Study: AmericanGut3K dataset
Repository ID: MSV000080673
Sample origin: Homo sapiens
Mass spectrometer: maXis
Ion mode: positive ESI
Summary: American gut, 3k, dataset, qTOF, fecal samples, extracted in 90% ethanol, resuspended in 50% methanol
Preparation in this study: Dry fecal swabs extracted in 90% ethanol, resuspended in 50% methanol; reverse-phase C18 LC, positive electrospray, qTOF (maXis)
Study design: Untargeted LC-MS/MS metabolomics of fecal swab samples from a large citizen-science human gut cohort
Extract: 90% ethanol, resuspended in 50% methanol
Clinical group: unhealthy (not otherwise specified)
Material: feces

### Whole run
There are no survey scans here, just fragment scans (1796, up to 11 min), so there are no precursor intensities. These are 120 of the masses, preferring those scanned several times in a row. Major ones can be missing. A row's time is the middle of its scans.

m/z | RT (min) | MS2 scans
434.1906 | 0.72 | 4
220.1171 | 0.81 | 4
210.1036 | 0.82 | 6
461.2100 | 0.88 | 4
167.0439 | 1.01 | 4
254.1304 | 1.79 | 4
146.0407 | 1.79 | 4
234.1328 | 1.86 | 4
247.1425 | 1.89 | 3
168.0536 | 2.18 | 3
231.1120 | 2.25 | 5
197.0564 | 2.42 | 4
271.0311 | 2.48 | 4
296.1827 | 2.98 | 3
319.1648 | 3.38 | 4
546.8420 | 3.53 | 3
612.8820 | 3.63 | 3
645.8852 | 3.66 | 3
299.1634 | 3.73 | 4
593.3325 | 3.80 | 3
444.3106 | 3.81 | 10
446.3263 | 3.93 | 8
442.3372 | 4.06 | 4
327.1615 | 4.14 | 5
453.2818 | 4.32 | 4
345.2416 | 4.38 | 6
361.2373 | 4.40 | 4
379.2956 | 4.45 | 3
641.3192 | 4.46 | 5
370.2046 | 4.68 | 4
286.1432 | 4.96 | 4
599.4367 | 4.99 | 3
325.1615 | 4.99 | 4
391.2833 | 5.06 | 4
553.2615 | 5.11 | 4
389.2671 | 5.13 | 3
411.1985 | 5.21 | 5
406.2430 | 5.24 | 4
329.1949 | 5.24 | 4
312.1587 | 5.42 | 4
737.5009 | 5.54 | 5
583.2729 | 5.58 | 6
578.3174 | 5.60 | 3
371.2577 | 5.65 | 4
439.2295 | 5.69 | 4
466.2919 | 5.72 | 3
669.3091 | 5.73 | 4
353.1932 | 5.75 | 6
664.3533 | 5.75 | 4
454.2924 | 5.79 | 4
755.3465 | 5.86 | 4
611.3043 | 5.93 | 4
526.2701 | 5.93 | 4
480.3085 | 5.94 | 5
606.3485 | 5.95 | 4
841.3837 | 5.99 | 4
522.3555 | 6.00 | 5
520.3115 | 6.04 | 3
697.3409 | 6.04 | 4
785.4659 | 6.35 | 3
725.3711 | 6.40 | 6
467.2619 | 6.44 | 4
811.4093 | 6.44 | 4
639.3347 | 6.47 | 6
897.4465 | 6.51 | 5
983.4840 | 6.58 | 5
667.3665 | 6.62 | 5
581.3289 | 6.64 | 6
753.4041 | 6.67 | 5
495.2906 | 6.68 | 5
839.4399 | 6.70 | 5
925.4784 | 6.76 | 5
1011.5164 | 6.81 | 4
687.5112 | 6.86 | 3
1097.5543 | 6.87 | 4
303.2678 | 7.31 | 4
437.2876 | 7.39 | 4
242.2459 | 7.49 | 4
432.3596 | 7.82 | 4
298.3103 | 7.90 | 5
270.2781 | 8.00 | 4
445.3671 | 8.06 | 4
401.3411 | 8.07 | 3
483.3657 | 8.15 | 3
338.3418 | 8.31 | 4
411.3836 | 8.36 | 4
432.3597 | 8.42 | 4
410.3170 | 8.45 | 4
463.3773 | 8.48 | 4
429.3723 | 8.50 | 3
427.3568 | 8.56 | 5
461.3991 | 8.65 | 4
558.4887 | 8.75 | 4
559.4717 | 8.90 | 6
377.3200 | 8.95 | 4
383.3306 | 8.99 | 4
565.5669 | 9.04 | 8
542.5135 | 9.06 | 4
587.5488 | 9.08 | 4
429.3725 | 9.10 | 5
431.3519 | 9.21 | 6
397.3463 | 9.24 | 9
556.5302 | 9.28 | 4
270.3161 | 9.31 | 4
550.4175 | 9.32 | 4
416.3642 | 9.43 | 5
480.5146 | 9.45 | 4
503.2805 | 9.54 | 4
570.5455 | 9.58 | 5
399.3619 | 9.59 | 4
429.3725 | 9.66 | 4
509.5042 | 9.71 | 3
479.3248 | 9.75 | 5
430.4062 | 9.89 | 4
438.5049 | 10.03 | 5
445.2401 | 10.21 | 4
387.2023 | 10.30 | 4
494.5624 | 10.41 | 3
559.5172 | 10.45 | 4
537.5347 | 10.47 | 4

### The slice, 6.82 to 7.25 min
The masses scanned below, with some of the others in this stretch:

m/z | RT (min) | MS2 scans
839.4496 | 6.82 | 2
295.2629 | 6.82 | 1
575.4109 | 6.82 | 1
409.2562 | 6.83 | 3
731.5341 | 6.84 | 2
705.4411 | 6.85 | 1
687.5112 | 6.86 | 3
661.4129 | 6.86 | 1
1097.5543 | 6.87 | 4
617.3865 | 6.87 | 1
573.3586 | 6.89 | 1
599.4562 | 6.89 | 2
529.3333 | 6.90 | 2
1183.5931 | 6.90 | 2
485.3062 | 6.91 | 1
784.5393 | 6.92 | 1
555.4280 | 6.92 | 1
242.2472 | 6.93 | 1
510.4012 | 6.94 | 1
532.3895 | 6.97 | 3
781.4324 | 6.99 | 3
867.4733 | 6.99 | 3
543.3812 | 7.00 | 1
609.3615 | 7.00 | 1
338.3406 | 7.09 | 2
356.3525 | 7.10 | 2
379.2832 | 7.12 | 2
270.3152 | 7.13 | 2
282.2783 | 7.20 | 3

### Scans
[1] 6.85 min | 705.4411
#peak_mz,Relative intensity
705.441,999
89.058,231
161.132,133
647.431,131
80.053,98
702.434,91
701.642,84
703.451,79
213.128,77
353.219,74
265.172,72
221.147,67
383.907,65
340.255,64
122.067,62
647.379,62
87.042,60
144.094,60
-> The ion is C34H66NaO13+. A better scan would help confirm this.

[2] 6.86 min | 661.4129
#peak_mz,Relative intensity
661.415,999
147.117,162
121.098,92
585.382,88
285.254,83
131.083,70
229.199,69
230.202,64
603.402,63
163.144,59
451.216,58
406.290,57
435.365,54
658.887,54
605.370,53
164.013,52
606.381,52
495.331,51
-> C32H62NaO12+; most likely C32H62O12 as [M+Na]+. No structure assigned. A better scan would help confirm this. Confidence 0.91.
Annotated peaks:
147.117 = C11H15+
230.202 = C17H26+•
435.365 = C24H51O6+
495.331 = C26H48NaO7+ loss of C6H14O5
585.382 = C28H57O12+ loss of C4H5Na
661.415 = C32H62NaO12+ precursor
Chance of each structure for C32H62O12 [M+Na]+:
0.21 CCCCCCCCCCCCCC(=O)OCCOCCOCCOCCOCCOCCOCCOCCOCC(=O)O (in silico)
0.79 not listed

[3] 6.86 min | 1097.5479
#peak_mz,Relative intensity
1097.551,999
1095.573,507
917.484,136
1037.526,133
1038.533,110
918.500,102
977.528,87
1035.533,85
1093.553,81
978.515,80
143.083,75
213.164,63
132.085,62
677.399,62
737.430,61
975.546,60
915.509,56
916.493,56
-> Tentative composition C53H86NaO22+. Confidence 0.58.
Annotated peaks:
213.164 = C16H21+
677.399 = C39H58NaO8+
917.484 = C47H74NaO16+ loss of C6H12O6
1037.526 = C51H82NaO20+ loss of C2H4O2
1097.551 = C53H86NaO22+ precursor

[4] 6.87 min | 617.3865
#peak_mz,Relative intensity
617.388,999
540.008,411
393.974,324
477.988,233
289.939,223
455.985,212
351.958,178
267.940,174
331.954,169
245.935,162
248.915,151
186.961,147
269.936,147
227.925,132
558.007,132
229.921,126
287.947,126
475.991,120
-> Tentative composition C30H58NaO11+. A better scan would help confirm this. Much of the strong signal is not assigned to this ion.

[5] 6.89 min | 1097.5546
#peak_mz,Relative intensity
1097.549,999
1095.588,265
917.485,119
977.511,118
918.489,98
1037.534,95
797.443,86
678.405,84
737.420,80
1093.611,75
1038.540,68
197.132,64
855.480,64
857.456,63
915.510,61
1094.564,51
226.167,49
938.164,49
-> Tentative composition C53H86NaO22+. A better scan would help confirm this. Confidence 0.69.
Annotated peaks:
197.132 = C15H17+
797.443 = C43H66NaO12+
917.485 = C47H74NaO16+ loss of C6H12O6
918.489 = C47H75NaO16+•
1037.534 = C53H81O20+
1097.549 = C53H86NaO22+ precursor

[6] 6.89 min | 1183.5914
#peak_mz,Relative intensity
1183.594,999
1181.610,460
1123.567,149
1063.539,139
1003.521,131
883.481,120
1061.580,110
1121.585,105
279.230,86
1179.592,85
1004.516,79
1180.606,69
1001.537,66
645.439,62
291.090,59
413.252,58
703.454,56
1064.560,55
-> Mass differences fit C2H4O2 to 1123.567.

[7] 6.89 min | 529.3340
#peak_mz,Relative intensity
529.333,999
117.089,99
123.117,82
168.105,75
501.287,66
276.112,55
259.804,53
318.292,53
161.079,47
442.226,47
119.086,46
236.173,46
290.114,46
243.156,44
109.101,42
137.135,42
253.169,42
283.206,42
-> The ion is C26H50NaO9+. A better scan would help confirm this.

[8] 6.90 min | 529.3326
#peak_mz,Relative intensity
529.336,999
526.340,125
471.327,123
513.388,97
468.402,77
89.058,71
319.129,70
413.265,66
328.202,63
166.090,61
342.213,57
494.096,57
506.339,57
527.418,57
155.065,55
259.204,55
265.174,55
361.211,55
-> The ion is C26H50NaO9+. A better scan would help confirm this.

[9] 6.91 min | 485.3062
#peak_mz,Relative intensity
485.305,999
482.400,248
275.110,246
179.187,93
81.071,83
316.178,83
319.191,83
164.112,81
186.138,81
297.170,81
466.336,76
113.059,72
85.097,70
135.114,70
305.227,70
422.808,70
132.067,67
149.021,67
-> Tentative composition C24H46NaO8+. A better scan would help confirm this.

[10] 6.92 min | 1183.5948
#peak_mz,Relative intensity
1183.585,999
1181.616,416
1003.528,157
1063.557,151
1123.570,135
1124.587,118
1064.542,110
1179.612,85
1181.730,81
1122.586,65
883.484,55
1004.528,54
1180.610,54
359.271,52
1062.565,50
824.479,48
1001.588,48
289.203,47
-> Mass differences fit C2H4O2 to 1123.570, C6H12O6 to 1003.528.

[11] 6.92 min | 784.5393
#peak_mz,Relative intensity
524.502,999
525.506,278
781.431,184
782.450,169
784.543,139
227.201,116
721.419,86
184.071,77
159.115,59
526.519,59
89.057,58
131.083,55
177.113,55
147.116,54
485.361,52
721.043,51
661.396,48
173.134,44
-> The ion is C39H78NO14+. A better scan would help confirm this. Confidence 0.94.
Annotated peaks:
147.116 = C11H15+
177.113 = C8H17O4+
227.201 = C14H27O2+
524.502 = C33H66NO3+
526.519 = C33H68NO3+
784.543 = C39H78NO14+ precursor

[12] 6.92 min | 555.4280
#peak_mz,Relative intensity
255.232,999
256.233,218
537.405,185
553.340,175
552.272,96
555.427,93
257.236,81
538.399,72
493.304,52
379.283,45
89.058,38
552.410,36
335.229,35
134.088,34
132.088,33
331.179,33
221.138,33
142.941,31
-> Ranked ion formulas (unconfirmed): C33H55N4O3+ 0.19.

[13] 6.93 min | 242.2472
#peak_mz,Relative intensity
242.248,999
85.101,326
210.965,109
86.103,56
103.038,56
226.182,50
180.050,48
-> Tentative composition C15H32NO+. Confidence 0.73.
Annotated peaks:
85.101 = C6H13+ loss of C9H19NO
242.248 = C15H32NO+ precursor

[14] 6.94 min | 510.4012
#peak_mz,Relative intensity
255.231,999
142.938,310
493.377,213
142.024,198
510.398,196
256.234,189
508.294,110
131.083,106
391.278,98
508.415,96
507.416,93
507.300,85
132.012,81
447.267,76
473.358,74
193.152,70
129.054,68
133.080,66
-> Tentative composition C26H56NO8+. A better scan would help confirm this.

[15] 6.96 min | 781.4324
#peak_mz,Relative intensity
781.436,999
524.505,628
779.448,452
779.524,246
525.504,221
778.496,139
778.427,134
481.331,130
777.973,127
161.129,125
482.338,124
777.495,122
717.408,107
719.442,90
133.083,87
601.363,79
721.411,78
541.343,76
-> Tentative composition C39H66NaO14+. A better scan would help confirm this.

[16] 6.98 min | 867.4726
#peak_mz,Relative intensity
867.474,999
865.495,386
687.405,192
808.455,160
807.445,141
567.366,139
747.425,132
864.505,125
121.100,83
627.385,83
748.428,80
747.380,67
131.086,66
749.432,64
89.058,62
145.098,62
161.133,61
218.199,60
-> Mass differences fit C6H12O6 to 687.405. Small ions: 161.133 C12H17+.

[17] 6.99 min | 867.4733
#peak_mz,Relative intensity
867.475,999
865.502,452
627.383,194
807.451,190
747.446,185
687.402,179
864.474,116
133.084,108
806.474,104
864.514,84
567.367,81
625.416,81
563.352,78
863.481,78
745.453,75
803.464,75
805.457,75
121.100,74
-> Mass differences fit C2H4O2 to 807.451.

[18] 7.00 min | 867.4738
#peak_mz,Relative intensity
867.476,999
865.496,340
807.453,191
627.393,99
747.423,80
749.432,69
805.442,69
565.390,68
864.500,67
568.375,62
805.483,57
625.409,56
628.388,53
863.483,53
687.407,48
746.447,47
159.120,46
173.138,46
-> Mass differences fit C2H4O2 to 807.453, C6H12O6 to 687.407.

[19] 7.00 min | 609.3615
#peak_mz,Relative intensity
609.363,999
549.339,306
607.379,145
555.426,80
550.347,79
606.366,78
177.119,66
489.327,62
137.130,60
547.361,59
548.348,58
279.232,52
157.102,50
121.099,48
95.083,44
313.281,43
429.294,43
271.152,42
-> Mass differences fit C2H4O2 to 549.339. Small ions: 157.102 C12H13+.

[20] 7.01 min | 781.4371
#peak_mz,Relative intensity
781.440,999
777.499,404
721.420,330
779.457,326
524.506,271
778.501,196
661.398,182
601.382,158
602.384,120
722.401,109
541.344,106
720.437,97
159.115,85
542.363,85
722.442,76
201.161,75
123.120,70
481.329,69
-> No confident match or formula.

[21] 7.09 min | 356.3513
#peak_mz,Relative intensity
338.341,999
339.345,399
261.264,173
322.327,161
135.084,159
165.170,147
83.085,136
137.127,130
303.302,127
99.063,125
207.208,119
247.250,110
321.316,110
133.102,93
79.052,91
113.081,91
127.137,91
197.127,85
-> The ion is C22H46NO2+.

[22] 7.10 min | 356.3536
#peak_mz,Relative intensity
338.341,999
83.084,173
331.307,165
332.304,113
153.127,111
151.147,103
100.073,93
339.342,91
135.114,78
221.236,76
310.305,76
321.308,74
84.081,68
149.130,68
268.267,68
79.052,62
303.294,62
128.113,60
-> Tentative composition C22H46NO2+. Confidence 0.84.
Annotated peaks:
84.081 = C5H10N+
151.147 = C11H19+
153.127 = C10H17O+
338.341 = C22H44NO+ loss of H2O

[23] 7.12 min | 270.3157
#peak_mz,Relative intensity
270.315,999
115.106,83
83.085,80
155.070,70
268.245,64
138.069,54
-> Tentative composition C18H40N+.

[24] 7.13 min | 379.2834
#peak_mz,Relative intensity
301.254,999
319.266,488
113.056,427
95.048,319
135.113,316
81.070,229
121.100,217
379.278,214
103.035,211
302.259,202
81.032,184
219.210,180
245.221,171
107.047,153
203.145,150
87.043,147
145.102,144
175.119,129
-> The ion is C23H39O4+. A better scan would help confirm this.

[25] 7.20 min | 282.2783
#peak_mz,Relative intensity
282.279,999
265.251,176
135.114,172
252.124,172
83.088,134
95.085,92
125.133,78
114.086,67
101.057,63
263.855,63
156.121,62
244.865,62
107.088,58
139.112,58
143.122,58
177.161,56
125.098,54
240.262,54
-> The ion is C18H36NO+.

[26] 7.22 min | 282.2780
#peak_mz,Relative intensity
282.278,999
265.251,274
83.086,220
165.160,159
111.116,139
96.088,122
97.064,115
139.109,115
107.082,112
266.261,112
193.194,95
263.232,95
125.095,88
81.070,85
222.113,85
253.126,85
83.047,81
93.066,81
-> Tentative composition C18H36NO+.

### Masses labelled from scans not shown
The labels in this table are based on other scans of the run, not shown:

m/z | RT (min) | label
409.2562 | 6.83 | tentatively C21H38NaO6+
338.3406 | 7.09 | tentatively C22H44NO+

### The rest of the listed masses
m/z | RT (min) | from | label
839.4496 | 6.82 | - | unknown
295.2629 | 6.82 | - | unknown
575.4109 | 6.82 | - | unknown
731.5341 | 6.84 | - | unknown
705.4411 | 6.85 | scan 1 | probably C34H66NaO13+, in a PEG-type series, so probably a contaminant
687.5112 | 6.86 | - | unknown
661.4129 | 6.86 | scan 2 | probably C32H62O12 [M+Na]+, in a PEG-type series, so probably a contaminant
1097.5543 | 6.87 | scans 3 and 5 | tentatively C53H86NaO22+
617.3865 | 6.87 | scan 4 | tentatively C30H58NaO11+ (the spectrum may be mixed), in a PEG-type series, so probably a contaminant
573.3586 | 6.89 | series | likely an ethoxylated polymer, in a series 44.026 Da apart in neutral mass
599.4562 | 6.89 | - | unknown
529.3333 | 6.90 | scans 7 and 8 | probably C26H50NaO9+, in a PEG-type series, so probably a contaminant
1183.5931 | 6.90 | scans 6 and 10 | unknown
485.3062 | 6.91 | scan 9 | tentatively C24H46NaO8+, in a PEG-type series, so probably a contaminant
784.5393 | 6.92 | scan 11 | probably C39H78NO14+
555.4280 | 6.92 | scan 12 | unknown
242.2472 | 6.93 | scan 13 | tentatively C15H32NO+
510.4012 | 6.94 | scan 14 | tentatively C26H56NO8+
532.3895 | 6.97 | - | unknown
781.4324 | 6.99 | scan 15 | tentatively C39H66NaO14+
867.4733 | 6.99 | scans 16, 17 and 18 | unknown
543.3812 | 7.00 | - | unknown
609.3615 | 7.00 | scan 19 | unknown
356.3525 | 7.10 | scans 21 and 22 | probably C22H46NO2+
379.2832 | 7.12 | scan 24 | probably C23H39O4+
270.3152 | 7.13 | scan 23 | tentatively C18H40N+
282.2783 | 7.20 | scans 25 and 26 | probably C18H36NO+